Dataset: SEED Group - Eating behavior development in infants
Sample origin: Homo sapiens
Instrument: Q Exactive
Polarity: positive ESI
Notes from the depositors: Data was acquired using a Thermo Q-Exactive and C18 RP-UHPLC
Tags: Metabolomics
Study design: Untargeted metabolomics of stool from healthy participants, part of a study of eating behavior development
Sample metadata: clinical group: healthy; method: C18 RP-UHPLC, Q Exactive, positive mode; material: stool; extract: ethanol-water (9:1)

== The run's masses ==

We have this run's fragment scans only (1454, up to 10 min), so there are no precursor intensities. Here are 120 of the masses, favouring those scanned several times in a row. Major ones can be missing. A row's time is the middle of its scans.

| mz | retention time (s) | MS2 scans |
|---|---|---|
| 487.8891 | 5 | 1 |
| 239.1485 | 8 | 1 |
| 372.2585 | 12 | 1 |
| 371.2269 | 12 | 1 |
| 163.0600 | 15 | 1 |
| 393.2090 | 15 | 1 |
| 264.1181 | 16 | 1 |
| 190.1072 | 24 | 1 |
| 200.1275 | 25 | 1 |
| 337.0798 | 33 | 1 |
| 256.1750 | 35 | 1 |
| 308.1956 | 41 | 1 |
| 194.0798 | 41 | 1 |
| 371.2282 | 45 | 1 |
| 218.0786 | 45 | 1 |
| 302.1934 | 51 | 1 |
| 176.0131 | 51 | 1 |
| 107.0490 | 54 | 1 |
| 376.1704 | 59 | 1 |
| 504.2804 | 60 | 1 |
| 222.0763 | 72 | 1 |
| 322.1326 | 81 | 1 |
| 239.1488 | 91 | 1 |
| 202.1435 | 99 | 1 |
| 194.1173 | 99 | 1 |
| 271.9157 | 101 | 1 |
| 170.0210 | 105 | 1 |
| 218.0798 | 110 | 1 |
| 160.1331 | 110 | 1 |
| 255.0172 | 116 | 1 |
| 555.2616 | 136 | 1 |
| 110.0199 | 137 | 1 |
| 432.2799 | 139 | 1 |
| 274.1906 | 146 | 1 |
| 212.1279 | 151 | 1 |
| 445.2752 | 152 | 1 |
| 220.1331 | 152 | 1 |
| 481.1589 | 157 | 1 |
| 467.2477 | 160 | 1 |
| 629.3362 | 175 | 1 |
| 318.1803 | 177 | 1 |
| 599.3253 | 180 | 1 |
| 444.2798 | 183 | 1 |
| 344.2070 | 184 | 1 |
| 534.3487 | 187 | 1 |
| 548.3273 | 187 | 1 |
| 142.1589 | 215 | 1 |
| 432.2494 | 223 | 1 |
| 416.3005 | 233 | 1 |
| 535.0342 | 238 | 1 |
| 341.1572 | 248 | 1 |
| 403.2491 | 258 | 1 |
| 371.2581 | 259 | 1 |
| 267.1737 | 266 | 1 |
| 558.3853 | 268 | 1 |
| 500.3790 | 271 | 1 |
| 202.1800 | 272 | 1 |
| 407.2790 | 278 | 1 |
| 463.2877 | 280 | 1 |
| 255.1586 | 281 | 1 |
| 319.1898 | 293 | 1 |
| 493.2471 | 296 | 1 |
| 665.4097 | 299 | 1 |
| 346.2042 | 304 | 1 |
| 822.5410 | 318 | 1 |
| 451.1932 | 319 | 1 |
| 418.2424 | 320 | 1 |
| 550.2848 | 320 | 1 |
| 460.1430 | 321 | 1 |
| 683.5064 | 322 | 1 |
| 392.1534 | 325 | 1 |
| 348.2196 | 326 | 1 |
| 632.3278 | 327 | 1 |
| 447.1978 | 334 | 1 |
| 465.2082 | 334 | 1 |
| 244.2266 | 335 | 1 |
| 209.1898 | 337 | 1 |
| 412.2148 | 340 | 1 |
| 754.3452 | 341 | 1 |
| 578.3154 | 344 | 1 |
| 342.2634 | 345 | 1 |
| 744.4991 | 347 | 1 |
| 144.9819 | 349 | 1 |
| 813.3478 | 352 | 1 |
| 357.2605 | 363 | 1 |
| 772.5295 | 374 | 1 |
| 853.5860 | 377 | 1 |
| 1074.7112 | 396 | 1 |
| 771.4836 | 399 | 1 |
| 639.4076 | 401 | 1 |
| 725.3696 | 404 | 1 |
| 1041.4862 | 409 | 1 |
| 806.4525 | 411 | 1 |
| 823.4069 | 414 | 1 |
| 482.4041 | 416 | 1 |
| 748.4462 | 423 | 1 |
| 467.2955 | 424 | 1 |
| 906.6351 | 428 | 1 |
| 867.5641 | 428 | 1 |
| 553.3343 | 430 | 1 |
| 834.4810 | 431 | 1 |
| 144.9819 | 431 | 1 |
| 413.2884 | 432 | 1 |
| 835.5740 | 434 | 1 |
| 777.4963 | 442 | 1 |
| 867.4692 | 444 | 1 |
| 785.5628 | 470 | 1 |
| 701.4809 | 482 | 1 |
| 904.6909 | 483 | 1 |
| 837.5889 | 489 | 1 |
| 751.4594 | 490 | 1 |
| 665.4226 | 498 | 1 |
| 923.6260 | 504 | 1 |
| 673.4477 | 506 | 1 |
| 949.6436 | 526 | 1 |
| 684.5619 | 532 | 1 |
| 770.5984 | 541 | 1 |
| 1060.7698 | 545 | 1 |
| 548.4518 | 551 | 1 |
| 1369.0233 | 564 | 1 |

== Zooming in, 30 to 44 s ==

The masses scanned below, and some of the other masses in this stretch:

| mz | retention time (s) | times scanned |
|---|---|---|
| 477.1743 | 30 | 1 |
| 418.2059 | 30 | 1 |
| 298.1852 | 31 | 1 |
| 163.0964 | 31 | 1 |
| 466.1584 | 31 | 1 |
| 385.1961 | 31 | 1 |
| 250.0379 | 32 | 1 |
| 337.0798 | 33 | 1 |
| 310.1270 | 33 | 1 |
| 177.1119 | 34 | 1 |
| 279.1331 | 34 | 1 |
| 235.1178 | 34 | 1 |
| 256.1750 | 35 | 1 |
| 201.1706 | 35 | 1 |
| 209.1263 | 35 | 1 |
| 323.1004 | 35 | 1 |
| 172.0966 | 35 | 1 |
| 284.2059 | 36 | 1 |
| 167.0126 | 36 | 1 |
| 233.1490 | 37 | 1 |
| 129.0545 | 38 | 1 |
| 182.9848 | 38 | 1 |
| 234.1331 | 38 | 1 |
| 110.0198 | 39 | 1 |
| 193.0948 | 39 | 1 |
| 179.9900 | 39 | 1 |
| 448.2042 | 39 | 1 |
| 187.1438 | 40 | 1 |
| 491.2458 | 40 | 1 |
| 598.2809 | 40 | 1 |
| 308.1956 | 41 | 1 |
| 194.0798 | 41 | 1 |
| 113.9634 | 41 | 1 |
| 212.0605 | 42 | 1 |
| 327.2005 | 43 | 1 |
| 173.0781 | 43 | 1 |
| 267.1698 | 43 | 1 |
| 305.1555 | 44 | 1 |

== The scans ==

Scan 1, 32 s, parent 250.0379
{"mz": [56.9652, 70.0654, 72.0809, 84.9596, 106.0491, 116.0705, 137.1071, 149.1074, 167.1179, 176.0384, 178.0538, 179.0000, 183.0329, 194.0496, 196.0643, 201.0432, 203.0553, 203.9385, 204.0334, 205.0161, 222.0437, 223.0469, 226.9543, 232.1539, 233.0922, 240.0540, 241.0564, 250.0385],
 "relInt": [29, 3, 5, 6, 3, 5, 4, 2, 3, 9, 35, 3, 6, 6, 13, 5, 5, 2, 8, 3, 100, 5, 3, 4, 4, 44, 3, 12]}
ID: Reads as calcium adduct ion (CaC10H12NO4+). (p = 0.94)

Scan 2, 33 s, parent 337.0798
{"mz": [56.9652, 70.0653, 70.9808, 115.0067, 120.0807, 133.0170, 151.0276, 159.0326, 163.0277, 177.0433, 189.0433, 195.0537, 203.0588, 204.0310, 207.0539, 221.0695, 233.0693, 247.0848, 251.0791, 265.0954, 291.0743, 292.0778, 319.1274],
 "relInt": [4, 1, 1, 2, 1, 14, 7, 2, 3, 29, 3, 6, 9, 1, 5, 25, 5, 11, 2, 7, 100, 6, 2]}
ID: Reads as metal adduct ion. (p = 0.57)

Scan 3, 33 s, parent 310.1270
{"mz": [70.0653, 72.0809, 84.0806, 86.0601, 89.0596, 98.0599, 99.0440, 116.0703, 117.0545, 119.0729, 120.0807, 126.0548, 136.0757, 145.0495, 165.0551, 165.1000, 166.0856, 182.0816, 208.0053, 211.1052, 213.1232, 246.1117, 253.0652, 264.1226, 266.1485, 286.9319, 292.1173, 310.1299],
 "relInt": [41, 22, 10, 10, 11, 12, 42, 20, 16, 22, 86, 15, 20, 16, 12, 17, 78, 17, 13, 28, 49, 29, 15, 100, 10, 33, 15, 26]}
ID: Tentative composition C15H20NO6+. (p = 0.85). Class: Carboxylic acids and derivatives.
Peaks:
- 70.0653 = C4H8N+
- 72.0809 = C4H10N+
- 84.0806 = C5H10N+
- 86.0601 = C4H8NO+
- 89.0596 = C4H9O2+
- 98.0599 = C5H8NO+
- 99.0440 = C5H7O2+
- 116.0703 = C5H10NO2+
- 117.0545 = C5H9O3+
- 119.0729 = C8H9N+•
- 120.0807 = C8H10N+
- 126.0548 = C6H8NO2+
- 136.0757 = C8H10NO+
- 145.0495 = C6H9O4+
- 165.0551 = C9H9O3+
- 166.0856 = C9H12NO2+
- 182.0816 = C9H12NO3+
- 246.1117 = C14H16NO3+
- 264.1226 = C14H18NO4+
- 292.1173 = C15H18NO5+
- 310.1299 = C15H20NO6+ (precursor)

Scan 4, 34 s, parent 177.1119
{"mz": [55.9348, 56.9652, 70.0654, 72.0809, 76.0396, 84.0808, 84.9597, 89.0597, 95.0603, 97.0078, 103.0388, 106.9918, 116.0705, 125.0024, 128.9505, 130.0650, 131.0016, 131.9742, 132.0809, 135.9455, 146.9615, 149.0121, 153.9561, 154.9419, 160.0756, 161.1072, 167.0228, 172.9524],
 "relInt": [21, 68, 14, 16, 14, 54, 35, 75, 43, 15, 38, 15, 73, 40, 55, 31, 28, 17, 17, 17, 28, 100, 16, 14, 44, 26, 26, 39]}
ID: The ion at 89.0597 would be the monomer if this is a proton-bound dimer. Fragments with one fitting formula: 132.0809 C9H10N+, 130.0650 C9H8N+, 116.0705 C5H10NO2+, 103.0388 C4H7O3+, 95.0603 C5H7N2+, 89.0597 C4H9O2+, 84.0808 C5H10N+, 72.0809 C4H10N+, 70.0654 C4H8N+. Commonly read as 130.0650 (indole methylene), 89.0597 (polyethylene glycol unit), 84.0808 (lysine or pipecolate immonium), though other structures fit. No confident formula. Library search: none.

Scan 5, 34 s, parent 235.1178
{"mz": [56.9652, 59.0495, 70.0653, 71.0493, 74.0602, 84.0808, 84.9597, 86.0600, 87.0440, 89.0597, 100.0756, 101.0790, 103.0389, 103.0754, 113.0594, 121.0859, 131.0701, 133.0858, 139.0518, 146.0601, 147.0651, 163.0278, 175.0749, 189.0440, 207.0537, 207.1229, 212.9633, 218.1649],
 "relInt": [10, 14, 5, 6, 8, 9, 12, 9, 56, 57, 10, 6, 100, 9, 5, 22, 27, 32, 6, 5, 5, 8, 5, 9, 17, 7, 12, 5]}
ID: Ion formula C10H19O6+; adduct and structure open. (p = 0.99).
Peaks:
- 59.0495 = C3H7O+
- 71.0493 = C4H7O+
- 87.0440 = C4H7O2+
- 89.0597 = C4H9O2+
- 103.0389 = C4H7O3+
- 103.0754 = C5H11O2+
- 113.0594 = C6H9O2+
- 121.0859 = C5H13O3+
- 131.0701 = C6H11O3+
- 147.0651 = C6H11O4+
- 207.1229 = C9H19O5+
Ranked candidates:
- O=C1COCCOCCOCCOCCO1 as [M+H]+ (in silico) (12%)
- O=C(CO)OCCOCCOCCOCCO as [M+H-H2O]+ (5%)
- other (83%)

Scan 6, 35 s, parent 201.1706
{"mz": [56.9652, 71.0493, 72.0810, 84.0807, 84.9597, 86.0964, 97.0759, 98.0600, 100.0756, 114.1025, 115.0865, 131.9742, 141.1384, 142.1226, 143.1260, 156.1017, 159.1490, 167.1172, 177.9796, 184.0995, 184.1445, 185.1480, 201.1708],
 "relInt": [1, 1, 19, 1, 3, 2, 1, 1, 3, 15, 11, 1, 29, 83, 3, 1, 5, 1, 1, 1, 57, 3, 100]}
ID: Ion C9H21N4O+, likely [M+H]+ of C9H20N4O; structure open. (p = 0.98). Class: Carboxylic acids and derivatives.
Peaks:
- 72.0810 = C4H10N+
- 114.1025 = C5H12N3+
- 115.0865 = C5H11N2O+
- 141.1384 = C8H17N2+
- 142.1226 = C8H16NO+
- 159.1490 = C8H19N2O+
- 184.1445 = C9H18N3O+
- 201.1708 = C9H21N4O+ (precursor)
Ranked candidates for C9H20N4O [M+H]+:
- N-[4-(diaminomethylideneamino)butyl]butanamide, CCCC(=O)NCCCCNC(=N)N (20%)
- other (80%)

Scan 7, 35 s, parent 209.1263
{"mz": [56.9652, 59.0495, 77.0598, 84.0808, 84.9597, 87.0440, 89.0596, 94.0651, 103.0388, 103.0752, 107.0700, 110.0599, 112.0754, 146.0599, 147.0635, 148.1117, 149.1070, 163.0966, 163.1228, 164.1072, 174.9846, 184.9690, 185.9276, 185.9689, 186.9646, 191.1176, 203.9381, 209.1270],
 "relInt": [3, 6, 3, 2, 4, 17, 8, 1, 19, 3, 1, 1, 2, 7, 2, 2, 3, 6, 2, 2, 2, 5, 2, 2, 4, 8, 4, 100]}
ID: Tentative composition C9H18N2NaO2+. (p = 0.59).
Peaks:
- 59.0495 = C3H7O+
- 77.0598 = C3H9O2+
- 84.0808 = C5H10N+
- 87.0440 = C4H7O2+
- 94.0651 = C6H8N+
- 103.0752 = C5H11O2+
- 110.0599 = C6H8NO+
- 112.0754 = C6H10NO+
- 149.1070 = C9H13N2+
- 209.1270 = C9H18N2NaO2+ (precursor)

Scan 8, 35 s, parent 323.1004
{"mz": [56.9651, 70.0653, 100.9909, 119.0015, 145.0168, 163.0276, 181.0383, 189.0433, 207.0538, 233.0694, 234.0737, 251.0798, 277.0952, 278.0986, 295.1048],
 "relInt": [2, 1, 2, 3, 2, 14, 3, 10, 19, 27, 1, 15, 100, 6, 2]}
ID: Reads as metal adduct ion. (p = 0.51)

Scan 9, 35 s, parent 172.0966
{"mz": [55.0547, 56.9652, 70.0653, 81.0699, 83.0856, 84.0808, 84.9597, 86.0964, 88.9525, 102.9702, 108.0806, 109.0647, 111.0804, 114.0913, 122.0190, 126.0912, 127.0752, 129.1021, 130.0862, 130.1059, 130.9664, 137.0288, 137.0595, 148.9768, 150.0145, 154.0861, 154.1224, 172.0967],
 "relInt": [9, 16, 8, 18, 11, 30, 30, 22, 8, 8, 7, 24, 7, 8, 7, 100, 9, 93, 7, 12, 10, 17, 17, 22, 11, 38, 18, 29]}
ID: Ion C8H14NO3+, likely [M+H]+ of C8H13NO3; structure open. (p = 0.73).
Peaks:
- 55.0547 = C4H7+
- 70.0653 = C4H8N+
- 81.0699 = C6H9+
- 83.0856 = C6H11+
- 84.0808 = C5H10N+
- 86.0964 = C5H12N+
- 108.0806 = C7H10N+
- 109.0647 = C7H9O+
- 111.0804 = C7H11O+
- 114.0913 = C6H12NO+
- 126.0912 = C7H12NO+
- 127.0752 = C7H11O2+
- 130.0862 = C6H12NO2+
- 137.0595 = C8H9O2+
- 154.0861 = C8H12NO2+
- 172.0967 = C8H14NO3+ (precursor)

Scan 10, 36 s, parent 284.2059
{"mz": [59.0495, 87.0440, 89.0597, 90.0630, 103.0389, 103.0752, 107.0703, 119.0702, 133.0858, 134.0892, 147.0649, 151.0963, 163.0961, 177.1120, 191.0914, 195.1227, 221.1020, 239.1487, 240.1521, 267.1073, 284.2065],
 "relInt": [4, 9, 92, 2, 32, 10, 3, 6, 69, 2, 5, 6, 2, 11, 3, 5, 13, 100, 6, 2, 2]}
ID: Ion C12H30NO6+, likely [M+NH4]+ of C12H26O6; structure open. (p = 0.89).
Peaks:
- 59.0495 = C3H7O+
- 87.0440 = C4H7O2+
- 89.0597 = C4H9O2+
- 103.0389 = C4H7O3+
- 103.0752 = C5H11O2+
- 119.0702 = C5H11O3+
- 147.0649 = C6H11O4+
- 151.0963 = C6H15O4+
- 195.1227 = C8H19O5+
- 239.1487 = C10H23O6+
- 284.2065 = C12H30NO6+ (precursor)

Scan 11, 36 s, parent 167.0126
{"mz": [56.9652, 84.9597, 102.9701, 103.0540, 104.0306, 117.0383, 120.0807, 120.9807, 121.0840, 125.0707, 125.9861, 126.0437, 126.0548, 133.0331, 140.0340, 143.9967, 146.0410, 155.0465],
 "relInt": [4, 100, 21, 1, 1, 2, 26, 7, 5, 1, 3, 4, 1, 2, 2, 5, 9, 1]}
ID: Reads as calcium adduct ion (CaC5H7N2O2+). (p = 0.86)

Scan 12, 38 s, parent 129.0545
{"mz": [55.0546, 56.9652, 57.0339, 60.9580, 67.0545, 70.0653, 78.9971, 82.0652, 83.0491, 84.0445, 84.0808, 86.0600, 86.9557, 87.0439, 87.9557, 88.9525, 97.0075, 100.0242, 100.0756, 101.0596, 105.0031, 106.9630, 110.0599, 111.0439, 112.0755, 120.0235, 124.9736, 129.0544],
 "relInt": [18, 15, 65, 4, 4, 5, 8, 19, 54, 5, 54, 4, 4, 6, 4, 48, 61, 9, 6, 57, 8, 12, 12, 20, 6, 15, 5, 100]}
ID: Precursor loses H2O to 111.0439, CO to 101.0596, CH2O2 to 83.0491, C2H2O3 to 55.0546. Fragments with one fitting formula: 111.0439 C6H7O2+, 101.0596 C5H9O2+, 87.0439 C4H7O2+, 84.0445 C4H6NO+, 83.0491 C5H7O+, 67.0545 C5H7+, 57.0339 C3H5O+, 55.0546 C4H7+. No confident formula. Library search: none.

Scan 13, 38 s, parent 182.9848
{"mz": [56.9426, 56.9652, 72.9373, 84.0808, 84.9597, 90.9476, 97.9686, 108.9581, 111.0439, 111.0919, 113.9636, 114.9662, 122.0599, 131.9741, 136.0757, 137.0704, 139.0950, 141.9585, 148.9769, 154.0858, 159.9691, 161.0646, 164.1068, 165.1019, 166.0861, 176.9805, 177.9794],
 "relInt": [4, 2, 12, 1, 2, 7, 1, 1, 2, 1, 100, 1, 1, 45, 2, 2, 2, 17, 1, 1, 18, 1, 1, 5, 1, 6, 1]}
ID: Reads as inorganic or metal-containing ion. (p = 0.80)

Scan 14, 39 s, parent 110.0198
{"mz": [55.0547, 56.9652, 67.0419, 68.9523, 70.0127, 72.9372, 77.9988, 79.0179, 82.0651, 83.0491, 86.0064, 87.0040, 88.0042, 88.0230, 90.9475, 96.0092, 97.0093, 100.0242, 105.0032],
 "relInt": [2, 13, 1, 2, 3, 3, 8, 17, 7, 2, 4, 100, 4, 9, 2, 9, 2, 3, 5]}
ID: Reads as inorganic or metal-containing ion. This scan alone may not settle the call. (p = 0.89)

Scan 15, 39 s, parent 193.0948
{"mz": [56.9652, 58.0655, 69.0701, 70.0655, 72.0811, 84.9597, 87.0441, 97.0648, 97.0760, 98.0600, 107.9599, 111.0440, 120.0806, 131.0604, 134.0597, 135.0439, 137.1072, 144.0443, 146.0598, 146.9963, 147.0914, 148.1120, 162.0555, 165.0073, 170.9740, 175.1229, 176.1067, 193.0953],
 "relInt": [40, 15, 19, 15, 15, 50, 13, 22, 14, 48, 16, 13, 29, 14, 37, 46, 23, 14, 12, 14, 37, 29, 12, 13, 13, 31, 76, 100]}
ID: Ion formula C8H14N2NaO2+; adduct and structure open. Another ion of the same compound would help confirm this.

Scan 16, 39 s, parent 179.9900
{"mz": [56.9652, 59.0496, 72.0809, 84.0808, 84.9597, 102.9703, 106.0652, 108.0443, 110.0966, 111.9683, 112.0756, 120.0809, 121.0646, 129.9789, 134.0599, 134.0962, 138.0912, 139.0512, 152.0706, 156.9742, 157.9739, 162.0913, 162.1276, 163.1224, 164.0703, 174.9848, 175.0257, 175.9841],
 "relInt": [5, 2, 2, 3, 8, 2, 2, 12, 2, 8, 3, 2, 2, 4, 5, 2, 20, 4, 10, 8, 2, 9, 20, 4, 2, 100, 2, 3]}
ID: Reads as inorganic or metal-containing ion. This scan alone may not settle the call. (p = 0.78)

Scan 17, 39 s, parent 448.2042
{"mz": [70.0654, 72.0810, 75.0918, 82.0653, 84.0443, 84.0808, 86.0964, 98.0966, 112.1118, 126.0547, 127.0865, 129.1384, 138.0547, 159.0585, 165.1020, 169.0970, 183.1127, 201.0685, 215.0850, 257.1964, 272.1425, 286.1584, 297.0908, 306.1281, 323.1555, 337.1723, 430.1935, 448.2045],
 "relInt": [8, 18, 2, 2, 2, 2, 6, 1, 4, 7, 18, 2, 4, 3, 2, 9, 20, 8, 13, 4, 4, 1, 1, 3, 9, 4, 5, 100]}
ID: Precursor loses H2O to 430.1935. Tentative formulas, best first: C26H30N3O2S+ 0.83. The first would be C26H29N3O2S as [M+H]+. Assuming C26H30N3O2S+: fragment formulas: 430.1935 C26H28N3OS+, 337.1723 C21H25N2S+, 297.0908 C21H13O2+, 201.0685 C8H13N2O2S+, 183.1127 C9H15N2O2+, 169.0970 C8H13N2O2+, 165.1020 C9H13N2O+, 159.0585 C6H11N2OS+, 138.0547 C7H8NO2+, 129.1384 C7H17N2+, 127.0865 C6H11N2O+, 126.0547 C6H8NO2+, 112.1118 C7H14N+, 98.0966 C6H12N+, 86.0964 C5H12N+, 84.0808 C5H10N+, 84.0443 C4H6NO+, 82.0653 C5H8N+, 75.0918 C3H11N2+, 72.0810 C4H10N+, 70.0654 C4H8N+. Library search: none.

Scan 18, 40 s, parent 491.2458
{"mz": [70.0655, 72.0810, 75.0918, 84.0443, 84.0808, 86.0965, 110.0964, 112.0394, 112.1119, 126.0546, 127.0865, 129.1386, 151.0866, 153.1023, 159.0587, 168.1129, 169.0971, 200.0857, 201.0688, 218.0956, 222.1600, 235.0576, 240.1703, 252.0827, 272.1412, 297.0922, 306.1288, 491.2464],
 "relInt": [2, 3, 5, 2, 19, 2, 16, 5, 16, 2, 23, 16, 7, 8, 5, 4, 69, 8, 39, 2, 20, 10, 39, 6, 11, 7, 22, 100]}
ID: Fragments with one fitting formula: 169.0971 C8H13N2O2+, 168.1129 C8H14N3O+, 153.1023 C8H13N2O+, 151.0866 C8H11N2O+, 129.1386 C7H17N2+, 127.0865 C6H11N2O+, 112.1119 C7H14N+, 112.0394 C5H6NO2+, 110.0964 C7H12N+, 84.0808 C5H10N+, 75.0918 C3H11N2+. Commonly read as 84.0808 (lysine or pipecolate immonium), though other structures fit. No confident formula. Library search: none.

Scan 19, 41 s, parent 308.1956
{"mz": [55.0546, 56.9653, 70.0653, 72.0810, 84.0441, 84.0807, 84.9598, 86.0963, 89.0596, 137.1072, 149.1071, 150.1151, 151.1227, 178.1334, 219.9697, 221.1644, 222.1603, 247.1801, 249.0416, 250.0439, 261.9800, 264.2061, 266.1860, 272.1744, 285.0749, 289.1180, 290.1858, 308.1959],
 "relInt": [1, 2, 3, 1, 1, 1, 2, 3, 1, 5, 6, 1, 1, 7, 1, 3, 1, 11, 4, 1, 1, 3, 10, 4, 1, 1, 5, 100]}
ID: Ion C16H26N3O3+, likely [M+H]+ of C16H25N3O3; structure open. This scan alone may not settle the call. (p = 0.80).
Peaks:
- 55.0546 = C4H7+
- 70.0653 = C4H8N+
- 72.0810 = C4H10N+
- 84.0441 = C4H6NO+
- 84.0807 = C5H10N+
- 86.0963 = C5H12N+
- 137.1072 = C8H13N2+
- 149.1071 = C9H13N2+
- 150.1151 = C9H14N2+•
- 151.1227 = C9H15N2+
- 178.1334 = C10H16N3+
- 221.1644 = C13H21N2O+
- 222.1603 = C12H20N3O+
- 247.1801 = C15H23N2O+
- 264.2061 = C15H26N3O+
- 266.1860 = C14H24N3O2+
- 272.1744 = C16H22N3O+
- 290.1858 = C16H24N3O2+
- 308.1959 = C16H26N3O3+ (precursor)
Ranked candidates for C16H25N3O3 [M+H]+:
- CC(=O)NCCCCCNC(=O)C(N)Cc1ccc(O)cc1 (in silico) (10%)
- other (90%)

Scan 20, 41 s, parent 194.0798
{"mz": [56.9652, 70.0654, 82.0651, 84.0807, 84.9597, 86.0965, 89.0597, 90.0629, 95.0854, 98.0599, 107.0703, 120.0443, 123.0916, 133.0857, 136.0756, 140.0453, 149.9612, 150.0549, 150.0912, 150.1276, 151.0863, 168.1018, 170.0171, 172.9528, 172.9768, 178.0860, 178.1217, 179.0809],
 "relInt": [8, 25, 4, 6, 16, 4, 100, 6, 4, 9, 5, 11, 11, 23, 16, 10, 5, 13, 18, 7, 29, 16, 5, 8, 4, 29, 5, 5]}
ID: Tentative composition C10H12NO3+. This scan alone may not settle the call. (p = 0.69).
Peaks:
- 70.0654 = C4H8N+
- 82.0651 = C5H8N+
- 89.0597 = C4H9O2+
- 95.0854 = C7H11+
- 98.0599 = C5H8NO+
- 120.0443 = C7H6NO+
- 136.0756 = C8H10NO+
- 150.0549 = C8H8NO2+
- 150.0912 = C9H12NO+

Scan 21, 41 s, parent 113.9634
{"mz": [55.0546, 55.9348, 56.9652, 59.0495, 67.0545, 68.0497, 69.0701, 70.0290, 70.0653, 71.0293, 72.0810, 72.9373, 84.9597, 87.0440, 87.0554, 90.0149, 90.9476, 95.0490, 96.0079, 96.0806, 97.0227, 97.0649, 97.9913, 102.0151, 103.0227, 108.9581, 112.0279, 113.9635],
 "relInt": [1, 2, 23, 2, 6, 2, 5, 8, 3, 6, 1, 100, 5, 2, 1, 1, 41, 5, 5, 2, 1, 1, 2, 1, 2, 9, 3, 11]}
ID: Reads as iron adduct ion (FeC2H4NO+). (p = 0.97)

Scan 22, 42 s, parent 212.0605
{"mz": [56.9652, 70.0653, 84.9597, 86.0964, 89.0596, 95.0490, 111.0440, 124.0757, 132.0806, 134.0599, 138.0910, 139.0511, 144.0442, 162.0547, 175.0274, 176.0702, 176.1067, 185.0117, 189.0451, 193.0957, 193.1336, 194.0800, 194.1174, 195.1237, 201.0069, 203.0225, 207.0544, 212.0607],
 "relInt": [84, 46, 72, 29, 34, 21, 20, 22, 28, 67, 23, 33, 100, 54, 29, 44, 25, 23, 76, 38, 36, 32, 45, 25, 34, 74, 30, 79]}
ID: Fragments with one fitting formula: 138.0910 C8H12NO+, 132.0806 C9H10N+, 89.0596 C4H9O2+, 86.0964 C5H12N+, 70.0653 C4H8N+. Commonly read as 89.0596 (polyethylene glycol unit), 86.0964 (leucine or isoleucine immonium), 70.0653 (proline immonium), though other structures fit. No confident formula. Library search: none.

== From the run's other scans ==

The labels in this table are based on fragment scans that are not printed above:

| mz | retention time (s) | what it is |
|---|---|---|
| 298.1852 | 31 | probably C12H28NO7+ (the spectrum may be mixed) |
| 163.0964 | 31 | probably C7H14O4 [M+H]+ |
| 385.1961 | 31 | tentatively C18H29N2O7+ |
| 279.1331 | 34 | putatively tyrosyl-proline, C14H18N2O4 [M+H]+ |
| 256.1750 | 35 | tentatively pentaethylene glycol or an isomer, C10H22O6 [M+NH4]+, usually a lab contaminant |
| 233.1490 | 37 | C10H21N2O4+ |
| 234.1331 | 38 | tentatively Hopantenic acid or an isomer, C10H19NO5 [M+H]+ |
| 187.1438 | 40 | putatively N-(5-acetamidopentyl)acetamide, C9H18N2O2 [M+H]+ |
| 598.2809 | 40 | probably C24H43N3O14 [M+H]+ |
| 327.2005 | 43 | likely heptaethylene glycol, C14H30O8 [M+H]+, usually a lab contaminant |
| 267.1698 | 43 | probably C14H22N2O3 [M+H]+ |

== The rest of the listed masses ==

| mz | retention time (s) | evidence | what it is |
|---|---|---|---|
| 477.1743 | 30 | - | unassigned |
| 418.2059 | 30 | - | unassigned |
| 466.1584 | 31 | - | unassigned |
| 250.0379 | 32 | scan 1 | probably a calcium adduct ion |
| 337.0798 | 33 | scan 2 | probably a metal adduct ion |
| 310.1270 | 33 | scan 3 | tentatively C15H20NO6+ |
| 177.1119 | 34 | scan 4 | unassigned |
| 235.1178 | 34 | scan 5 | C10H19O6+ |
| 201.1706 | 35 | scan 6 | probably C9H20N4O [M+H]+ |
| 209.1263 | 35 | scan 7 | tentatively C9H18N2NaO2+ |
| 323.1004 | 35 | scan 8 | probably a metal adduct ion |
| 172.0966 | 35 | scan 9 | probably C8H13NO3 [M+H]+ |
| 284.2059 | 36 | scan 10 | probably C12H26O6 [M+NH4]+ |
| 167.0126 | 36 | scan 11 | probably a calcium adduct ion |
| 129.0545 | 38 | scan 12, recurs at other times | unassigned (perhaps background, or a peak's tail) |
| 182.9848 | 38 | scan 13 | probably an inorganic or metal-containing ion |
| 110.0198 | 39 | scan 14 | probably an inorganic or metal-containing ion |
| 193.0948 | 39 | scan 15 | probably C8H14N2NaO2+ |
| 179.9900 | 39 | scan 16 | probably an inorganic or metal-containing ion |
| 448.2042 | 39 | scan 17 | unassigned |
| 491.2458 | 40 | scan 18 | unassigned |
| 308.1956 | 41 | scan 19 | probably C16H25N3O3 [M+H]+ |
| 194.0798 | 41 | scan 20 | tentatively C10H12NO3+ |
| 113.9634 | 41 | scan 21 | probably an iron adduct ion |
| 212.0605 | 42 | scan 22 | unassigned |
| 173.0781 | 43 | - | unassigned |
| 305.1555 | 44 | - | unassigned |